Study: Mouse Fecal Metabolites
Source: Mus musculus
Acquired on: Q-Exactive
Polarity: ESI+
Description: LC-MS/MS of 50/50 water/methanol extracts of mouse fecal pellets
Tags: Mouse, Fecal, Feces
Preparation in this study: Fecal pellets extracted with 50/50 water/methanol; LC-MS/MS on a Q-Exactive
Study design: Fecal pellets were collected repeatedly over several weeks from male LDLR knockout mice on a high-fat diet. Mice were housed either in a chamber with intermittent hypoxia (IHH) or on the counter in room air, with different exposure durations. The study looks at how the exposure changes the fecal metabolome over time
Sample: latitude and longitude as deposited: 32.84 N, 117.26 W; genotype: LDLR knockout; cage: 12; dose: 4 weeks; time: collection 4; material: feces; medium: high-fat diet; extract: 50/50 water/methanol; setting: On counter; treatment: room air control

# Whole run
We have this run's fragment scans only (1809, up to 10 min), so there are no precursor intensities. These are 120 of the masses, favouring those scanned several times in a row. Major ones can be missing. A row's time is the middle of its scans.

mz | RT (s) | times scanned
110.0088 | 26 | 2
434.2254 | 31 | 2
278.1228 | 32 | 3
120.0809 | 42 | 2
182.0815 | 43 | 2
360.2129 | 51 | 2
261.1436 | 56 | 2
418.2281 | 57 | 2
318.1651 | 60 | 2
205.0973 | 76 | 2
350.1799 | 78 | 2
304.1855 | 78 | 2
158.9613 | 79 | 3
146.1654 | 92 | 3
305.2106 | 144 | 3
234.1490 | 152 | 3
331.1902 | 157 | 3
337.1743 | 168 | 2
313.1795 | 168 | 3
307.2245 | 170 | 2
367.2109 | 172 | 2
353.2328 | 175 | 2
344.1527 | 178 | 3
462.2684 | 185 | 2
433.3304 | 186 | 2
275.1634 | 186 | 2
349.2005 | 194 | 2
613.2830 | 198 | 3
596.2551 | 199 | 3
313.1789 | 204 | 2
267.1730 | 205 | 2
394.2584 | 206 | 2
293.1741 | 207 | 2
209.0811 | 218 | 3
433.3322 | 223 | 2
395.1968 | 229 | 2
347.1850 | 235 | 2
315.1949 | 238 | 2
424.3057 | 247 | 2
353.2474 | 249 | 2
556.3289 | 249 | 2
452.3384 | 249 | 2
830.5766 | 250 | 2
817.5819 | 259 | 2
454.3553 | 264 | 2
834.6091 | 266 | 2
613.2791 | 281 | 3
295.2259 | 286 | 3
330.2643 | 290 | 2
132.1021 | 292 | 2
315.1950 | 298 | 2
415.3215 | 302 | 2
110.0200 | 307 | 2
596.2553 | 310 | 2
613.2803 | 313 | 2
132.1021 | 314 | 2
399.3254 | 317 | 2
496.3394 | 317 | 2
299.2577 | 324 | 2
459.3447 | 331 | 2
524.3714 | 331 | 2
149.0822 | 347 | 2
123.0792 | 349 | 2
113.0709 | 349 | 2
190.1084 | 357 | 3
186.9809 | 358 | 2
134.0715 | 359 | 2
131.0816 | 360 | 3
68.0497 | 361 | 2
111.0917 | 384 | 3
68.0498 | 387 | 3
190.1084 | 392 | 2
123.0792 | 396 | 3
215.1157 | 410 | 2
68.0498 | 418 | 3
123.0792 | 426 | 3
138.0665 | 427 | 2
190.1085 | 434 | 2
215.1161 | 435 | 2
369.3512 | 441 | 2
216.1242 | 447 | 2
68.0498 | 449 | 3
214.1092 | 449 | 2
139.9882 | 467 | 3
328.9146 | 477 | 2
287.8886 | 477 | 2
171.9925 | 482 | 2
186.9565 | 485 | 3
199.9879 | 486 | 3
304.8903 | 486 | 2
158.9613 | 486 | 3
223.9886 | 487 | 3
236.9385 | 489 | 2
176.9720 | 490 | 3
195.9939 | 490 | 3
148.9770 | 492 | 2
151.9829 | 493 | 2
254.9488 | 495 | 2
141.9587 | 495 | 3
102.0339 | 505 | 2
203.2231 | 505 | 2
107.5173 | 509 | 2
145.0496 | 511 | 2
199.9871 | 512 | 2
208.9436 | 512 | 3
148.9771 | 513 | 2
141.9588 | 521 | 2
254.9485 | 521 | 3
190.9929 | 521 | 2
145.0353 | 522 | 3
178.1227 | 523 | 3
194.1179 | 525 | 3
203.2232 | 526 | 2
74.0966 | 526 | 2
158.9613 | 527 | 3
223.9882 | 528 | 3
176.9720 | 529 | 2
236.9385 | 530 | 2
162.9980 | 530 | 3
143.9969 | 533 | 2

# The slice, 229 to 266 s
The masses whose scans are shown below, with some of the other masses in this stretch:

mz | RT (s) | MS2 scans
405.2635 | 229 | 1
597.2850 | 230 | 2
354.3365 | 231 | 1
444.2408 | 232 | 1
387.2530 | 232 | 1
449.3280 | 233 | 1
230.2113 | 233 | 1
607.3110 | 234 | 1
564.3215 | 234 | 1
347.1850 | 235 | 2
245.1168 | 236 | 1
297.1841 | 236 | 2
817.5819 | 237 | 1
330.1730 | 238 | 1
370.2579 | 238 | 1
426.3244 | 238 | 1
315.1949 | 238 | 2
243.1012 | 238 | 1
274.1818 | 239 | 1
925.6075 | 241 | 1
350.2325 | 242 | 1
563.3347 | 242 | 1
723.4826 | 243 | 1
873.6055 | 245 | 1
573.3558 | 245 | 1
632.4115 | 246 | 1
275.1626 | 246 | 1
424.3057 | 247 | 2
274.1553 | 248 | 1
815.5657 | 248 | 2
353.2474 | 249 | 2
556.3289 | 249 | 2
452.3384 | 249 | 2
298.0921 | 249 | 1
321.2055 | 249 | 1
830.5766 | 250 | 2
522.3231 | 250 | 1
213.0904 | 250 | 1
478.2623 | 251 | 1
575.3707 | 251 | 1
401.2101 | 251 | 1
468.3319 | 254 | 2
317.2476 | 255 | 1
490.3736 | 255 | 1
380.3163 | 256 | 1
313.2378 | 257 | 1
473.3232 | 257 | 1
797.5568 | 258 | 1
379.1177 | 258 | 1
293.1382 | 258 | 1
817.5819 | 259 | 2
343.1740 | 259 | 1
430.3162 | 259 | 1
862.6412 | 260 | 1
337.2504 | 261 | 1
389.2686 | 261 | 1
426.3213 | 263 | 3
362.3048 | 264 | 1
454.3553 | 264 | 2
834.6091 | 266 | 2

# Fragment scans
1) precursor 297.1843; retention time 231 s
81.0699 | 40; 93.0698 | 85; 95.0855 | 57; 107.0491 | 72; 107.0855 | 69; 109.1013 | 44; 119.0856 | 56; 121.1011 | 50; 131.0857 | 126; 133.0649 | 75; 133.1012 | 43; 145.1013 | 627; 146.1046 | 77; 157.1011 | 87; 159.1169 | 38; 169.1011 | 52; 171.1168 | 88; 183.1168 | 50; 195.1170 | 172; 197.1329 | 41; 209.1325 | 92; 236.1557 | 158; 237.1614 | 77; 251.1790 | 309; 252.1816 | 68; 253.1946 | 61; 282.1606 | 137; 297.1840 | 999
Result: Composition C20H25O2+; not identified further. (p = 1.00). Likely class: Prenol lipids.
Peaks:
  81.0699 C6H9+
  93.0698 C7H9+
  95.0855 C7H11+
  107.0491 C7H7O+
  107.0855 C8H11+
  109.1013 C8H13+
  119.0856 C9H11+
  131.0857 C10H11+
  133.0649 C9H9O+
  133.1012 C10H13+
  145.1013 C11H13+
  157.1011 C12H13+
  159.1169 C12H15+
  169.1011 C13H13+
  171.1168 C13H15+
  183.1168 C14H15+
  195.1170 C15H15+
  197.1329 C15H17+
  209.1325 C16H17+ loss of C4H8O2
  236.1557 C18H20+•
  251.1790 C19H23+ loss of CH2O2
  253.1946 C19H25+ loss of CO2
  282.1606 C19H22O2+•
  297.1840 C20H25O2+ precursor

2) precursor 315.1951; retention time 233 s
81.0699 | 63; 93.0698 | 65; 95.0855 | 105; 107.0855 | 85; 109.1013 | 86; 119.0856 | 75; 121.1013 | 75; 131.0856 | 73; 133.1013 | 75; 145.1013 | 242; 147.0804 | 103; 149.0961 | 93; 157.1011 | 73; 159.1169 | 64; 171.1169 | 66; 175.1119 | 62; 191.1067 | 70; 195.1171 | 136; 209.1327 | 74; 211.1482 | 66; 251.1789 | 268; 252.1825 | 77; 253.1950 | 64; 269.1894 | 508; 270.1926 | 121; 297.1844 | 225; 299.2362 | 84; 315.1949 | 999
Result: Composition C20H27O3+; not identified further. (p = 1.00).
Peaks:
  81.0699 C6H9+
  93.0698 C7H9+
  95.0855 C7H11+
  107.0855 C8H11+
  109.1013 C8H13+
  119.0856 C9H11+
  131.0856 C10H11+
  133.1013 C10H13+
  145.1013 C11H13+
  147.0804 C10H11O+
  149.0961 C10H13O+
  157.1011 C12H13+
  159.1169 C12H15+
  171.1169 C13H15+
  175.1119 C12H15O+
  191.1067 C12H15O2+
  195.1171 C15H15+
  209.1327 C16H17+
  211.1482 C16H19+
  251.1789 C19H23+ loss of CH2O2 + H2O
  253.1950 C19H25+ loss of CH2O3
  269.1894 C19H25O+ loss of CH2O2
  297.1844 C20H25O2+ loss of H2O
  315.1949 C20H27O3+ precursor

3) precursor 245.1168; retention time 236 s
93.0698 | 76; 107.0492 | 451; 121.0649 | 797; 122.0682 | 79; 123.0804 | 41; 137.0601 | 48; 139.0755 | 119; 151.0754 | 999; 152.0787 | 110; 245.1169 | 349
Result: Likely Batatasin IV, COc1cc(O)cc(CCc2ccccc2O)c1 or a close isomer (C15H16O3, [M+H]+). (p = 0.85). Likely class: Stilbenes.
Candidates for C15H16O3 [M+H]+, with the chance of each:
  Batatasin IV, COc1cc(O)cc(CCc2ccccc2O)c1, p=42%
  COc1cc(O)cc(CCc2ccc(O)cc2)c1, p=23%
  batatasin III, COc1cc(O)cc(CCc2cccc(O)c2)c1, p=9%
  none of these, p=26%
Peaks:
  93.0698 C7H9+
  107.0492 C7H7O+
  121.0649 C8H9O+
  123.0804 C8H11O+
  137.0601 C8H9O2+
  139.0755 C8H11O2+
  151.0754 C9H11O2+ loss of C6H6O
  245.1169 C15H17O3+ precursor

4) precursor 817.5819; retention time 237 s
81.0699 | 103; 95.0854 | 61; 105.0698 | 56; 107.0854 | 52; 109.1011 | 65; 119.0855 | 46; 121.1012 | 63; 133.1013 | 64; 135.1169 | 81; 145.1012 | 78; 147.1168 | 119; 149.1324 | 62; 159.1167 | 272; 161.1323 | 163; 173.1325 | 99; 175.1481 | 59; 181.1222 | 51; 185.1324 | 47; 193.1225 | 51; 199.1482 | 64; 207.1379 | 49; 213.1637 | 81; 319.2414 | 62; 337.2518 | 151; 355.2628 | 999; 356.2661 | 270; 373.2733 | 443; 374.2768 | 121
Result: Composition C48H81O10+; not identified further. (p = 1.00). Likely class: Steroids and steroid derivatives.
Peaks:
  81.0699 C6H9+
  95.0854 C7H11+
  105.0698 C8H9+
  107.0854 C8H11+
  109.1011 C8H13+
  119.0855 C9H11+
  133.1013 C10H13+
  135.1169 C10H15+
  145.1012 C11H13+
  147.1168 C11H15+
  149.1324 C11H17+
  159.1167 C12H15+
  161.1323 C12H17+
  173.1325 C13H17+
  175.1481 C13H19+
  181.1222 C11H17O2+
  185.1324 C14H17+
  193.1225 C12H17O2+
  199.1482 C15H19+
  207.1379 C13H19O2+
  213.1637 C16H21+
  319.2414 C24H31+
  337.2518 C24H33O+
  355.2628 C24H35O2+
  373.2733 C24H37O3+

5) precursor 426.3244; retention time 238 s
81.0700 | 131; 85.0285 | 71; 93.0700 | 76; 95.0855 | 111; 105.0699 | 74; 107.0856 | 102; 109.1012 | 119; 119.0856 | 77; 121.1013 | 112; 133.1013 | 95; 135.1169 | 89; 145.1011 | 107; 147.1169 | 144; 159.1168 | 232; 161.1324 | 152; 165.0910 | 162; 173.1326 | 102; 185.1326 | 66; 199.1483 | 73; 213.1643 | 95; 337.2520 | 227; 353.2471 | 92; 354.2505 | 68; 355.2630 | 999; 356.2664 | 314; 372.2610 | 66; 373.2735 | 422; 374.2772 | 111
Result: cholic acid, CC(CCC(=O)O)C1CCC2C3C(O)CC4CC(O)CCC4(C)C3CC(O)C12C or a close isomer (C24H40O5, [M+NH4]+). (p = 0.96). Likely class: Steroids and steroid derivatives.
Candidates for C24H40O5 [M+NH4]+, with the chance of each:
  cholic acid, CC(CCC(=O)O)C1CCC2C3C(O)CC4CC(O)CCC4(C)C3CC(O)C12C, p=44%
  Muricholic acid, CC(CCC(=O)O)C1CCC2C3C(O)C(O)C4CC(O)CCC4(C)C3CCC12C, p=10%
  CC(CCC(=O)O)C1C(O)CC2C3C(O)CC4CCCCC4(C)C3CC(O)C21C, p=7%
  CC(CCC(=O)O)C1CC(O)C2C3CCC4CC(O)CCC4(C)C3C(O)CC12C, p=5%
  1,3,12-Trihydroxycholan-24-oic acid, CC(CCC(=O)O)C1CCC2C3CCC4CC(O)CC(O)C4(C)C3CC(O)C12C, p=4%
  none of these, p=30%
Peaks:
  81.0700 C6H9+
  85.0285 C4H5O2+
  93.0700 C7H9+
  95.0855 C7H11+
  105.0699 C8H9+
  107.0856 C8H11+
  109.1012 C8H13+
  119.0856 C9H11+
  133.1013 C10H13+
  135.1169 C10H15+
  145.1011 C11H13+
  147.1169 C11H15+
  159.1168 C12H15+
  161.1324 C12H17+
  165.0910 C10H13O2+
  173.1326 C13H17+
  185.1326 C14H17+
  199.1483 C15H19+
  213.1643 C16H21+
  337.2520 C24H33O+
  355.2630 C24H35O2+
  373.2735 C24H37O3+ loss of 2 H2O + NH3

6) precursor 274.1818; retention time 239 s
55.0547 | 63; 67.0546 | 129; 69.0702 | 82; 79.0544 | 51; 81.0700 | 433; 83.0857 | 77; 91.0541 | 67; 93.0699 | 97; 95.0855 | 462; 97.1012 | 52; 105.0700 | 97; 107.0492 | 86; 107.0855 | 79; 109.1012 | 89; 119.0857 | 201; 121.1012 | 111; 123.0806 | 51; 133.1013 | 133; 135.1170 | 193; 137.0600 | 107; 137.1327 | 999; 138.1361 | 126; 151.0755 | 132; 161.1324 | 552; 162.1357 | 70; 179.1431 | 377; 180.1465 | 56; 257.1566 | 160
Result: Tentative composition C14H28NO2S+. (p = 0.71).
Peaks:
  55.0547 C4H7+
  67.0546 C5H7+
  69.0702 C5H9+
  79.0544 C6H7+
  81.0700 C6H9+
  83.0857 C6H11+
  91.0541 C7H7+
  93.0699 C7H9+
  95.0855 C7H11+
  97.1012 C7H13+
  105.0700 C8H9+
  107.0492 C7H7O+
  107.0855 C8H11+
  109.1012 C8H13+
  119.0857 C9H11+
  123.0806 C8H11O+
  133.1013 C10H13+
  135.1170 C10H15+
  137.0600 C8H9O2+
  137.1327 C10H17+
  161.1324 C12H17+
  179.1431 C12H19O+
  257.1566 C14H25O2S+ loss of NH3

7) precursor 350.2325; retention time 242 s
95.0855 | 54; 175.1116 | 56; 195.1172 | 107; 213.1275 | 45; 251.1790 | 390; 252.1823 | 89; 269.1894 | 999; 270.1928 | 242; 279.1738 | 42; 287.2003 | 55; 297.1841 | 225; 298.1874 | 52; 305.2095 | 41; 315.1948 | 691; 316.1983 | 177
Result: [M+NH4]+ of C20H28O4; a weak lead is CC(C)(O)c1ccc2c(c1)C(O)CC1C(C)(C(=O)O)CCCC21C or something close to it. (p = 0.65).
Candidates for C20H28O4 [M+NH4]+, with the chance of each:
  CC(C)(O)c1ccc2c(c1)C(O)CC1C(C)(C(=O)O)CCCC21C, p=28%
  CC(CO)c1ccc2c(c1)C(O)CC1C(C)(C(=O)O)CCCC21C, p=12%
  1beta,7beta-Dihydroxydehydroabietic acid, CC(C)c1ccc2c(c1)C(O)CC1C(C)(C(=O)O)CCC(O)C21C, p=5%
  CC(C)(O)c1ccc2c(c1)CCC1C(C)(C(=O)O)CCC(O)C21C, p=3%
  CC(O)(CO)c1ccc2c(c1)CCC1C(C)(C(=O)O)CCCC21C, p=3%
  none of these, p=49%
Peaks:
  95.0855 C7H11+
  175.1116 C12H15O+
  251.1790 C19H23+
  269.1894 C19H25O+
  279.1738 C20H23O+
  287.2003 C19H27O2+ loss of CH5NO2
  297.1841 C20H25O2+ loss of 2 H2O + NH3
  305.2095 C19H29O3+ loss of CH3NO
  315.1948 C20H27O3+ loss of H2O + NH3

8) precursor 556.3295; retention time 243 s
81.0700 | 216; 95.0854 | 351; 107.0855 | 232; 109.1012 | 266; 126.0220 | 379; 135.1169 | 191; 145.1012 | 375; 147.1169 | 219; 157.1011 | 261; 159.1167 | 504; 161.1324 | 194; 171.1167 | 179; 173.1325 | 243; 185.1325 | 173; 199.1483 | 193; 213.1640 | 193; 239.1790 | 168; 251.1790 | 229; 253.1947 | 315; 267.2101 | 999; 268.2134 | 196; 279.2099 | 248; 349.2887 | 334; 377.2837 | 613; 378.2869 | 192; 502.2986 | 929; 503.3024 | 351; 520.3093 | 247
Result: Likely formula C29H49NO7S ([M+H]+, ion C29H50NO7S+). (p = 0.86). Likely class: Steroids and steroid derivatives.
Peaks:
  81.0700 C6H9+
  95.0854 C7H11+
  107.0855 C8H11+
  109.1012 C8H13+
  126.0220 C2H8NO3S+
  135.1169 C10H15+
  145.1012 C11H13+
  147.1169 C11H15+
  157.1011 C12H13+
  159.1167 C12H15+
  161.1324 C12H17+
  171.1167 C13H15+
  173.1325 C13H17+
  185.1325 C14H17+
  199.1483 C15H19+
  213.1640 C16H21+
  239.1790 C18H23+
  251.1790 C19H23+
  253.1947 C19H25+
  267.2101 C20H27+
  279.2099 C21H27+
  349.2887 C26H37+
  377.2837 C27H37O+
  502.2986 C29H44NO4S+ loss of 3 H2O
  520.3093 C29H46NO5S+ loss of 2 H2O

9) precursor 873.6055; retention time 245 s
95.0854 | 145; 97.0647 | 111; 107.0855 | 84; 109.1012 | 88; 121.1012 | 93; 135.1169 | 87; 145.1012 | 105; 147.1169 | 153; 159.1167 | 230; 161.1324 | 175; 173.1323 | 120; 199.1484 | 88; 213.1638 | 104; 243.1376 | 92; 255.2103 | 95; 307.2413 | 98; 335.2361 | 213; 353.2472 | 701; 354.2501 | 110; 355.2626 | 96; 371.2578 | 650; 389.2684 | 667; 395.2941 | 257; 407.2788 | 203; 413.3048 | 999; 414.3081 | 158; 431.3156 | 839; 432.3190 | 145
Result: Low-mass fragments fit 173.1323 C13H17+, 161.1324 C12H17+, 159.1167 C12H15+, 147.1169 C11H15+, 145.1012 C11H13+, 135.1169 C10H15+, 109.1012 C8H13+, 107.0855 C8H11+, 95.0854 C7H11+. No confident formula. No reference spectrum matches.

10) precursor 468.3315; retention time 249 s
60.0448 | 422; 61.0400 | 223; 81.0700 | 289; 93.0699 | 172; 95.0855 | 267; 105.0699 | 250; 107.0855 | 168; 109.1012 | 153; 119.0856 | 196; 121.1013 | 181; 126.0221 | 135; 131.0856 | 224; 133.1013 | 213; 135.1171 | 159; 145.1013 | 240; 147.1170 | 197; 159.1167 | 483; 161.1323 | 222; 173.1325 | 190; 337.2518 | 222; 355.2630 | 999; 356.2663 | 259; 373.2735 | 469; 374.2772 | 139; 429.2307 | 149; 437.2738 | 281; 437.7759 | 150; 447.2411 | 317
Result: Composition C26H46NO6+; not identified further. (p = 0.91). Likely class: Steroids and steroid derivatives.
Peaks:
  81.0700 C6H9+
  93.0699 C7H9+
  95.0855 C7H11+
  105.0699 C8H9+
  107.0855 C8H11+
  109.1012 C8H13+
  119.0856 C9H11+
  131.0856 C10H11+
  133.1013 C10H13+
  135.1171 C10H15+
  145.1013 C11H13+
  147.1170 C11H15+
  159.1167 C12H15+
  161.1323 C12H17+
  173.1325 C13H17+
  337.2518 C24H33O+
  355.2630 C24H35O2+
  373.2735 C24H37O3+

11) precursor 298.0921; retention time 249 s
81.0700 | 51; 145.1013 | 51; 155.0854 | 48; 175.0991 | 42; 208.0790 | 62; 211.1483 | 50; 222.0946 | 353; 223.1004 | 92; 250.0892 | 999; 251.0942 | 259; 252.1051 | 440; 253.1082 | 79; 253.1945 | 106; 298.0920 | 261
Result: Losses from the precursor: CH4S to 250.0892. Low-mass fragments fit 81.0700 C6H9+. Formula candidates: C14H20NO2S2+, score 0.15. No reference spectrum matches.

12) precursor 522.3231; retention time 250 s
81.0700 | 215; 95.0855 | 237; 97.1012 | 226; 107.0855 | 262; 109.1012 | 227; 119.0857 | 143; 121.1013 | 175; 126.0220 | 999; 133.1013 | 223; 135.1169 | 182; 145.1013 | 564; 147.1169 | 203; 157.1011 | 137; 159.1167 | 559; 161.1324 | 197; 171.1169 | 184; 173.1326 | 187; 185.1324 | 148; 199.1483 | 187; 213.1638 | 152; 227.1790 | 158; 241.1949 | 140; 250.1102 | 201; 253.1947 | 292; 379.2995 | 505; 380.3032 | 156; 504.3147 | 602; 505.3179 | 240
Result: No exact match. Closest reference: (((7a,12b)-7,12-dihydroxy-24-oxocholan-24-yl)amino)ethanesulfonic acid, CC(CCC(=O)NCCS(=O)(=O)O)C1CCC2C3C(O)CC4CCCCC4(C)C3CC(O)C12C ([M+H-2H2O]+ 464.2829), shifted by +58.0419 (+C3H6O). That gives C29H48NO5S+. The link is tentative.
Peaks:
  81.0700 C6H9+
  95.0855 C7H11+
  107.0855 C8H11+
  109.1012 C8H13+
  119.0857 C9H11+
  126.0220 C2H8NO3S+
  133.1013 C10H13+
  135.1169 C10H15+
  145.1013 C11H13+
  147.1169 C11H15+
  157.1011 C12H13+
  159.1167 C12H15+
  161.1324 C12H17+
  171.1169 C13H15+
  173.1326 C13H17+
  185.1324 C14H17+
  199.1483 C15H19+
  213.1638 C16H21+
  227.1790 C17H23+
  379.2995 C27H39O+

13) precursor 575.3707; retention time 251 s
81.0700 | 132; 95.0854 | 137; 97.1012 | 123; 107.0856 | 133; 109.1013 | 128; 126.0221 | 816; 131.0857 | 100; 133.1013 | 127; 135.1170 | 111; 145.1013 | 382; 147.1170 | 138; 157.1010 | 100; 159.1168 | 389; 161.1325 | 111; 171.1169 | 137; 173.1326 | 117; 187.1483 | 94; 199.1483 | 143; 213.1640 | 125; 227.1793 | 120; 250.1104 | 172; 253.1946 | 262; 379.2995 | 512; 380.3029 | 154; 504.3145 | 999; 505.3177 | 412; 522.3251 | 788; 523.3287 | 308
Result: [M+NH4]+ of C29H51NO7S; a weak lead is CC(CCCC(C)C1CCC2C3C(O)CC4CC(O)CCC4(C)C3CC(O)C12C)C(=O)NCCS(=O)(=O)O or something close to it. (p = 0.52). Likely class: Steroids and steroid derivatives.
Candidates for C29H51NO7S [M+NH4]+, with the chance of each:
  CC(CCCC(C)C1CCC2C3C(O)CC4CC(O)CCC4(C)C3CC(O)C12C)C(=O)NCCS(=O)(=O)O, p=27%
  CC(CCCC(C)C1CCC2C3C(O)CC4CC(O)CC(O)C4(C)C3CCC12C)C(=O)NCCS(=O)(=O)O, p=3%
  none of these, p=70%
Peaks:
  81.0700 C6H9+
  95.0854 C7H11+
  97.1012 C7H13+
  107.0856 C8H11+
  109.1013 C8H13+
  126.0221 C2H8NO3S+
  131.0857 C10H11+
  133.1013 C10H13+
  135.1170 C10H15+
  145.1013 C11H13+
  147.1170 C11H15+
  157.1010 C12H13+
  159.1168 C12H15+
  161.1325 C12H17+
  171.1169 C13H15+
  173.1326 C13H17+
  187.1483 C14H19+
  199.1483 C15H19+
  213.1640 C16H21+
  227.1793 C17H23+
  250.1104 C10H20NO4S+
  253.1946 C19H25+
  504.3145 C29H46NO4S+
  522.3251 C29H48NO5S+ loss of 2 H2O + NH3

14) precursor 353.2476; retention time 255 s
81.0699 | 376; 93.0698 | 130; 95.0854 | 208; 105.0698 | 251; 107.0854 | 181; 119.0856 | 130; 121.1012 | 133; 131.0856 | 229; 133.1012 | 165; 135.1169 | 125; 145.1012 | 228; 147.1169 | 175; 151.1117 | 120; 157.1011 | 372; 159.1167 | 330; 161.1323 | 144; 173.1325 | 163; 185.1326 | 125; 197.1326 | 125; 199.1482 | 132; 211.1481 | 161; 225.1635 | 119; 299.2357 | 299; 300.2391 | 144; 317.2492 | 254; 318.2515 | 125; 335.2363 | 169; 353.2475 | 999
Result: Composition C24H33O2+; not identified further. (p = 1.00). Likely class: Steroids and steroid derivatives. May be an in-source fragment.
Peaks:
  81.0699 C6H9+
  93.0698 C7H9+
  95.0854 C7H11+
  105.0698 C8H9+
  107.0854 C8H11+
  119.0856 C9H11+
  131.0856 C10H11+
  133.1012 C10H13+
  135.1169 C10H15+
  145.1012 C11H13+
  147.1169 C11H15+
  151.1117 C10H15O+
  157.1011 C12H13+
  159.1167 C12H15+
  161.1323 C12H17+
  173.1325 C13H17+
  185.1326 C14H17+
  197.1326 C15H17+
  199.1482 C15H19+
  211.1481 C16H19+
  225.1635 C17H21+
  299.2357 C21H31O+ loss of C3H2O
  335.2363 C24H31O+ loss of H2O
  353.2475 C24H33O2+ precursor

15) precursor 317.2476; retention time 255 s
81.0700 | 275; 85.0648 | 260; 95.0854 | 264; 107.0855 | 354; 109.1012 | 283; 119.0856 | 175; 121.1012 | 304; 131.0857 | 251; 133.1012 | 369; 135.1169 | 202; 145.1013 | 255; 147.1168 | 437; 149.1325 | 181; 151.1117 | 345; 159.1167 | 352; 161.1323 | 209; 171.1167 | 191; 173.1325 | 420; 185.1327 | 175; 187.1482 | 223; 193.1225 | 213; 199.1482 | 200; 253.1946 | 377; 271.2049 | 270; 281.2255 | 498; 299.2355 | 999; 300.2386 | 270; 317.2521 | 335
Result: Composition C21H33O2+; not identified further. (p = 1.00). Likely class: Steroids and steroid derivatives.
Peaks:
  81.0700 C6H9+
  85.0648 C5H9O+
  95.0854 C7H11+
  107.0855 C8H11+
  109.1012 C8H13+
  119.0856 C9H11+
  131.0857 C10H11+
  133.1012 C10H13+
  135.1169 C10H15+
  145.1013 C11H13+
  147.1168 C11H15+
  149.1325 C11H17+
  151.1117 C10H15O+
  159.1167 C12H15+
  161.1323 C12H17+
  171.1167 C13H15+
  173.1325 C13H17+
  185.1327 C14H17+
  187.1482 C14H19+
  193.1225 C12H17O2+
  199.1482 C15H19+
  253.1946 C19H25+
  271.2049 C19H27O+ loss of C2H6O
  281.2255 C21H29+ loss of 2 H2O
  299.2355 C21H31O+ loss of H2O

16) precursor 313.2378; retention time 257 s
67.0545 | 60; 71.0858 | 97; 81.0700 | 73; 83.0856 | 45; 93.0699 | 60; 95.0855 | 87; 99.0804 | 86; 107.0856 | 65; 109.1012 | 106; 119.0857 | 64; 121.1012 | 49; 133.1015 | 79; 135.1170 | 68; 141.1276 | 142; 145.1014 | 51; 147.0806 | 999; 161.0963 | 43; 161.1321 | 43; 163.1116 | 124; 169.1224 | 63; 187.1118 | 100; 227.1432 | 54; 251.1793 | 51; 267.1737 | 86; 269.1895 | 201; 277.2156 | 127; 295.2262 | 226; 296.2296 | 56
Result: Composition C18H33O4+; not identified further. (p = 1.00).
Peaks:
  67.0545 C5H7+
  71.0858 C5H11+
  81.0700 C6H9+
  83.0856 C6H11+
  93.0699 C7H9+
  95.0855 C7H11+
  99.0804 C6H11O+
  107.0856 C8H11+
  109.1012 C8H13+
  119.0857 C9H11+
  133.1015 C10H13+
  135.1170 C10H15+
  141.1276 C9H17O+
  145.1014 C11H13+
  147.0806 C10H11O+
  161.0963 C11H13O+
  161.1321 C12H17+
  163.1116 C11H15O+
  169.1224 C10H17O2+
  277.2156 C18H29O2+ loss of 2 H2O
  295.2262 C18H31O3+ loss of H2O

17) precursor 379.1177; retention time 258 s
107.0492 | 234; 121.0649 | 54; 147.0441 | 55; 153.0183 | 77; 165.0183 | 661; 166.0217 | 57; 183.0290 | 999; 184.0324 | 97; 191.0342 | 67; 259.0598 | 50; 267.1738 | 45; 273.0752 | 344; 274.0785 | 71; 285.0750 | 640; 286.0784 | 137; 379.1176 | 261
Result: Likely formula C22H18O6 ([M+H]+, ion C22H19O6+). (p = 1.00). Likely class: Diarylheptanoids.
Candidates for C22H18O6 [M+H]+, with the chance of each:
  Phelligrin A, O=C1CC(c2ccc(O)cc2)Oc2cc(O)c(Cc3ccccc3O)c(O)c21, p=13%
  O=C1CC(c2ccc(O)cc2)Oc2c(Cc3ccccc3O)c(O)cc(O)c21 (in silico), p=4%
  none of these, p=83%
Peaks:
  107.0492 C7H7O+
  121.0649 C8H9O+
  147.0441 C9H7O2+
  153.0183 C7H5O4+
  165.0183 C8H5O4+
  183.0290 C8H7O5+
  191.0342 C10H7O4+
  259.0598 C14H11O5+
  273.0752 C15H13O5+
  285.0750 C16H13O5+ loss of C6H6O
  379.1176 C22H19O6+ precursor

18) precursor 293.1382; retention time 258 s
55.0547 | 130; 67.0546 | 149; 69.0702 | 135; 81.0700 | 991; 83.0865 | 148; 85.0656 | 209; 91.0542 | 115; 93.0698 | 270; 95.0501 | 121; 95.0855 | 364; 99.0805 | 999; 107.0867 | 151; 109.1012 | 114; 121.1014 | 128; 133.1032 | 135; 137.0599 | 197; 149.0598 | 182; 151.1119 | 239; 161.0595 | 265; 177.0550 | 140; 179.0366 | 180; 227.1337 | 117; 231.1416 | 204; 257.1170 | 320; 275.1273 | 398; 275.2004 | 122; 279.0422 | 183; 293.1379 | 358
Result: Formula C16H20O5, ion [M+H]+. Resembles Cladosporin (CC1CCCC(CC2Cc3cc(O)cc(O)c3C(=O)O2)O1) but not peak for peak; possibly an isomer. Compound class: Benzene and substituted derivatives.
Peaks:
  55.0547 C4H7+
  67.0546 C5H7+
  69.0702 C5H9+
  81.0700 C6H9+
  83.0865 C6H11+
  85.0656 C5H9O+
  91.0542 C7H7+
  93.0698 C7H9+
  95.0855 C7H11+
  99.0805 C6H11O+
  107.0867 C8H11+
  149.0598 C9H9O2+
  161.0595 C10H9O2+
  177.0550 C10H9O3+
  257.1170 C16H17O3+ loss of 2 H2O
  275.1273 C16H19O4+ loss of H2O
  293.1379 C16H21O5+ precursor

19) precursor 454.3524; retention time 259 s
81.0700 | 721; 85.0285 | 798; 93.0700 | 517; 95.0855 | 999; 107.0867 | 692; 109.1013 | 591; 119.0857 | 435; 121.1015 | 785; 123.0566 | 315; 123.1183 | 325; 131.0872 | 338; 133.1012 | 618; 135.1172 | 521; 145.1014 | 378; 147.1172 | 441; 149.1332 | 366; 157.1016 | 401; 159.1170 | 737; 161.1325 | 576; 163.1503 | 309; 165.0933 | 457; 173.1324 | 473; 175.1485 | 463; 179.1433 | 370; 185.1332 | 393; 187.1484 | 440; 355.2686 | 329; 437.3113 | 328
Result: [M+H]+ of CAR 19:2;O, C26H47NO5 (rule-based lipid annotation).
Peaks:
  81.0700 C6H9+
  85.0285 C4H5O2+
  93.0700 C7H9+
  95.0855 C7H11+
  107.0867 C8H11+
  109.1013 C8H13+
  119.0857 C9H11+
  133.1012 C10H13+
  135.1172 C10H15+
  145.1014 C11H13+
  147.1172 C11H15+
  149.1332 C11H17+
  157.1016 C12H13+
  159.1170 C12H15+
  161.1325 C12H17+
  173.1324 C13H17+
  175.1485 C13H19+
  179.1433 C12H19O+
  185.1332 C14H17+
  187.1484 C14H19+

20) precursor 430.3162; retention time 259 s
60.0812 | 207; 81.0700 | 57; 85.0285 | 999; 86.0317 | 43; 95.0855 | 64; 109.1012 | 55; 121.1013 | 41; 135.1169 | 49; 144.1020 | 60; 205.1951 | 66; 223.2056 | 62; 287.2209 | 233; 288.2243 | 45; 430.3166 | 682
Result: Level 3: CAR 16:1;O2 | C23H43NO6 | [M+H]+.
Peaks:
  60.0812 C3H10N+
  81.0700 C6H9+
  85.0285 C4H5O2+
  95.0855 C7H11+
  109.1012 C8H13+
  135.1169 C10H15+
  144.1020 C7H14NO2+
  205.1951 C15H25+
  223.2056 C15H27O+
  287.2209 C16H31O4+
  430.3166 C23H44NO6+ precursor

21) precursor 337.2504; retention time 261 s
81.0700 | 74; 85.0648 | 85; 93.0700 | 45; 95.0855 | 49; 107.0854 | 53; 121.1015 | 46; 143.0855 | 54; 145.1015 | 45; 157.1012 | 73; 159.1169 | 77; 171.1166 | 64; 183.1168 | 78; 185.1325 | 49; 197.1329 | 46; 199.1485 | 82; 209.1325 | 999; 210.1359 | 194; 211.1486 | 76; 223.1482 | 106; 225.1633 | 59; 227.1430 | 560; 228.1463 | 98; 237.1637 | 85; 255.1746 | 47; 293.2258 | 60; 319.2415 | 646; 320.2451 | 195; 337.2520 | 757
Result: Tentative composition C24H33O+. (p = 0.84).
Peaks:
  81.0700 C6H9+
  85.0648 C5H9O+
  93.0700 C7H9+
  95.0855 C7H11+
  107.0854 C8H11+
  143.0855 C11H11+
  145.1015 C11H13+
  157.1012 C12H13+
  159.1169 C12H15+
  171.1166 C13H15+
  183.1168 C14H15+
  185.1325 C14H17+
  197.1329 C15H17+
  199.1485 C15H19+
  209.1325 C16H17+
  211.1486 C16H19+
  223.1482 C17H19+
  225.1633 C17H21+
  227.1430 C16H19O+
  237.1637 C18H21+
  255.1746 C18H23O+ loss of C6H10
  293.2258 C22H29+ loss of C2H4O
  319.2415 C24H31+ loss of H2O
  337.2520 C24H33O+ precursor

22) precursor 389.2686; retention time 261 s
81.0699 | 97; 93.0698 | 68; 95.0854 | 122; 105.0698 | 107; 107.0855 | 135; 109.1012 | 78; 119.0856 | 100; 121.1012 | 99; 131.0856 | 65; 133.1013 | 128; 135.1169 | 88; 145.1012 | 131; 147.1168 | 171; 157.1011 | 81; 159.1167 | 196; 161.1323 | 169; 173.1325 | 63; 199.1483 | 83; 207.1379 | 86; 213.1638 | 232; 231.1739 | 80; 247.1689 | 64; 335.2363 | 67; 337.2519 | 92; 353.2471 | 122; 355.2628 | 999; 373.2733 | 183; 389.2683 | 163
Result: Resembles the [M+H-2H2O]+ spectrum of Muricholic acid (CC(CCC(=O)O)C1CCC2C3C(O)C(O)C4CC(O)CCC4(C)C3CCC12C, m/z 373.2737); the precursor differs by +O. That gives C24H37O4+. Likely change: an extra oxygen (hydroxylated or oxidized form). The formula is firmer than the structure.
Peaks:
  81.0699 C6H9+
  93.0698 C7H9+
  95.0854 C7H11+
  105.0698 C8H9+
  107.0855 C8H11+
  109.1012 C8H13+
  119.0856 C9H11+
  131.0856 C10H11+
  133.1013 C10H13+
  135.1169 C10H15+
  145.1012 C11H13+
  147.1168 C11H15+
  157.1011 C12H13+
  159.1167 C12H15+
  161.1323 C12H17+
  173.1325 C13H17+
  199.1483 C15H19+
  207.1379 C13H19O2+
  213.1638 C16H21+
  231.1739 C16H23O+
  335.2363 C24H31O+ loss of 3 H2O
  353.2471 C24H33O2+ loss of 2 H2O
  389.2683 C24H37O4+ precursor

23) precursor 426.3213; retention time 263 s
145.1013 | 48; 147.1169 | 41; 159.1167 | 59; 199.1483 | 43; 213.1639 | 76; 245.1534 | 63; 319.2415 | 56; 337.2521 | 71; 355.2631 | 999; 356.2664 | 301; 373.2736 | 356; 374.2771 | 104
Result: cholic acid, C24H40O5, [M+NH4]+, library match (level 2). SMILES CC(CCC(=O)O)C1CCC2C3C(O)CC4CC(O)CCC4(C)C3CC(O)C12C. Belongs to Lipids and lipid-like molecules > Steroids and steroid derivatives.
Peaks:
  145.1013 C11H13+
  147.1169 C11H15+
  159.1167 C12H15+
  199.1483 C15H19+
  213.1639 C16H21+
  337.2521 C24H33O+
  355.2631 C24H35O2+
  373.2736 C24H37O3+ loss of 2 H2O + NH3

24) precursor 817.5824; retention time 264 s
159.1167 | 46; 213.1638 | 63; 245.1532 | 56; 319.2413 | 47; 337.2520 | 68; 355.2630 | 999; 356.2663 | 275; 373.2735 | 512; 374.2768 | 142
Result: Elutes with scan 23, and the two masses fit one molecule, C24H40O5, as [M+NH4]+ there and [2M+H]+ here. So this ion is probably C48H81O10+.
Peaks:
  159.1167 C12H15+
  213.1638 C16H21+
  245.1532 C16H21O2+
  319.2413 C24H31+
  337.2520 C24H33O+
  355.2630 C24H35O2+
  373.2735 C24H37O3+

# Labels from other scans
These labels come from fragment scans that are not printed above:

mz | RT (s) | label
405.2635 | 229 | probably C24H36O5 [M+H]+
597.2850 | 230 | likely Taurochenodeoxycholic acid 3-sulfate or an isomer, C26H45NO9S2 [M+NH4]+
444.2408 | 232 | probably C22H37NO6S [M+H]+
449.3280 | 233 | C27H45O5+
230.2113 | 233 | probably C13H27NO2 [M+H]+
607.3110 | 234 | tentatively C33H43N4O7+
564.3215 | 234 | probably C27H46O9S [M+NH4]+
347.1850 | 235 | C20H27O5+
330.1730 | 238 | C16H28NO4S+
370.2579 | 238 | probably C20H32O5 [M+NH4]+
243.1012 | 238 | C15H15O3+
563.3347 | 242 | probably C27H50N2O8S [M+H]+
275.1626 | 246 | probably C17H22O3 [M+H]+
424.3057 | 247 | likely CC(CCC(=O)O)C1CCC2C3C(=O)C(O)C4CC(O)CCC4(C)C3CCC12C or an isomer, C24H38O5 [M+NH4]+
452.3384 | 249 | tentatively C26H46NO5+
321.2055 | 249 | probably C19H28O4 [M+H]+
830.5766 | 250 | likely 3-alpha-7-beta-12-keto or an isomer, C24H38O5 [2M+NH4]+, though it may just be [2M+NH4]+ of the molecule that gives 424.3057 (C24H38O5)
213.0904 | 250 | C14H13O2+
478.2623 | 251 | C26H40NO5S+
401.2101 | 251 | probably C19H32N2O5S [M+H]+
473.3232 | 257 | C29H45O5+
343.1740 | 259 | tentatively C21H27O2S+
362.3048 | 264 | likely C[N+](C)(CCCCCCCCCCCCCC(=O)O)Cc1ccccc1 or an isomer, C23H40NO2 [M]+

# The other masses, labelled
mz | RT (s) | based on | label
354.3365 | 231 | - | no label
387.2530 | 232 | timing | probably [M+H-H2O]+ of the molecule that gives 405.2635 (C24H36O5)
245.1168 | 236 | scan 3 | likely Batatasin IV or an isomer, C15H16O3 [M+H]+
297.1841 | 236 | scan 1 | C20H25O2+
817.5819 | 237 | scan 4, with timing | probably [2M+H]+ of the molecule that gives 426.3244 (cholic acid or an isomer)
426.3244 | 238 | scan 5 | cholic acid or an isomer, C24H40O5 [M+NH4]+
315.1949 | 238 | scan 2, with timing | probably [M+H-H2O]+ of the molecule that gives 350.2325 (C20H28O4)
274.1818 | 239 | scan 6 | tentatively C14H28NO2S+
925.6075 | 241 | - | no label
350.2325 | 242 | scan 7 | tentatively CC(C)(O)c1ccc2c(c1)C(O)CC1C(C)(C(=O)O)CCCC21C or an isomer, C20H28O4 [M+NH4]+
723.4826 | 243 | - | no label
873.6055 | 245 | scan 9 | no label
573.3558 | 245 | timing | probably [M+NH4]+ of the molecule that gives 556.3289 (C29H49NO7S)
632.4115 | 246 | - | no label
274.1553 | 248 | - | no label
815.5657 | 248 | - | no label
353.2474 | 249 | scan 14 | C24H33O2+
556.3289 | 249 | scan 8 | probably C29H49NO7S [M+H]+
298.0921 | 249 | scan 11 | no label
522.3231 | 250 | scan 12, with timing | probably [M+H-2H2O]+ of the molecule that gives 575.3707 (C29H51NO7S)
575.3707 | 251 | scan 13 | tentatively CC(CCCC(C)C1CCC2C3C(O)CC4CC(O)CCC4(C)C3CC(O)C12C)C(=O)NCCS(=O)(=O)O or an isomer, C29H51NO7S [M+NH4]+
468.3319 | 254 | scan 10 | C26H46NO6+
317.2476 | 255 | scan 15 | C21H33O2+
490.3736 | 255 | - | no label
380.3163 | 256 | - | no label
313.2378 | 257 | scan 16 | C18H33O4+
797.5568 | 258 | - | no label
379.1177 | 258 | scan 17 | probably C22H18O6 [M+H]+
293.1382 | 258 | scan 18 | tentatively Cladosporin or an isomer, C16H20O5 [M+H]+
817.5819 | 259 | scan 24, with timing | probably [2M+H]+ of the molecule that gives 426.3213 (putatively cholic acid)
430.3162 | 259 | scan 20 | CAR 16:1;O2, C23H43NO6 [M+H]+
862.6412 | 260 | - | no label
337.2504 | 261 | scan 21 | tentatively C24H33O+
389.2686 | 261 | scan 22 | C24H37O4+
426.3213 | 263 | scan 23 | putatively cholic acid, C24H40O5 [M+NH4]+
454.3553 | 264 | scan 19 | CAR 19:2;O, C26H47NO5 [M+H]+
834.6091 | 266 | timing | probably [2M+NH4]+ of the molecule that gives 426.3213 (putatively cholic acid)

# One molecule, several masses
- At 229 s, 2 masses probably come from one molecule, C24H36O5: 405.2635 [M+H]+ and 387.2530 [M+H-H2O]+.
- At 238 s, 2 masses probably come from one molecule, cholic acid or an isomer (C24H40O5): 426.3244 [M+NH4]+ and 817.5819 [2M+H]+.
- At 242 s, 2 masses probably come from one molecule, tentatively CC(C)(O)c1ccc2c(c1)C(O)CC1C(C)(C(=O)O)CCCC21C or an isomer (C20H28O4): 350.2325 [M+NH4]+ and 315.1949 [M+H-H2O]+.
- At 249 s, 2 masses probably come from one molecule, C29H49NO7S: 556.3289 [M+H]+ and 573.3558 [M+NH4]+.
- At 251 s, 2 masses probably come from one molecule, tentatively CC(CCCC(C)C1CCC2C3C(O)CC4CC(O)CCC4(C)C3CC(O)C12C)C(=O)NCCS(=O)(=O)O or an isomer (C29H51NO7S): 575.3707 [M+NH4]+ and 522.3231 [M+H-2H2O]+.
- At 263 s, 3 masses probably come from one molecule, putatively cholic acid (C24H40O5): 426.3213 [M+NH4]+, 817.5819 [2M+H]+ and 834.6091 [2M+NH4]+.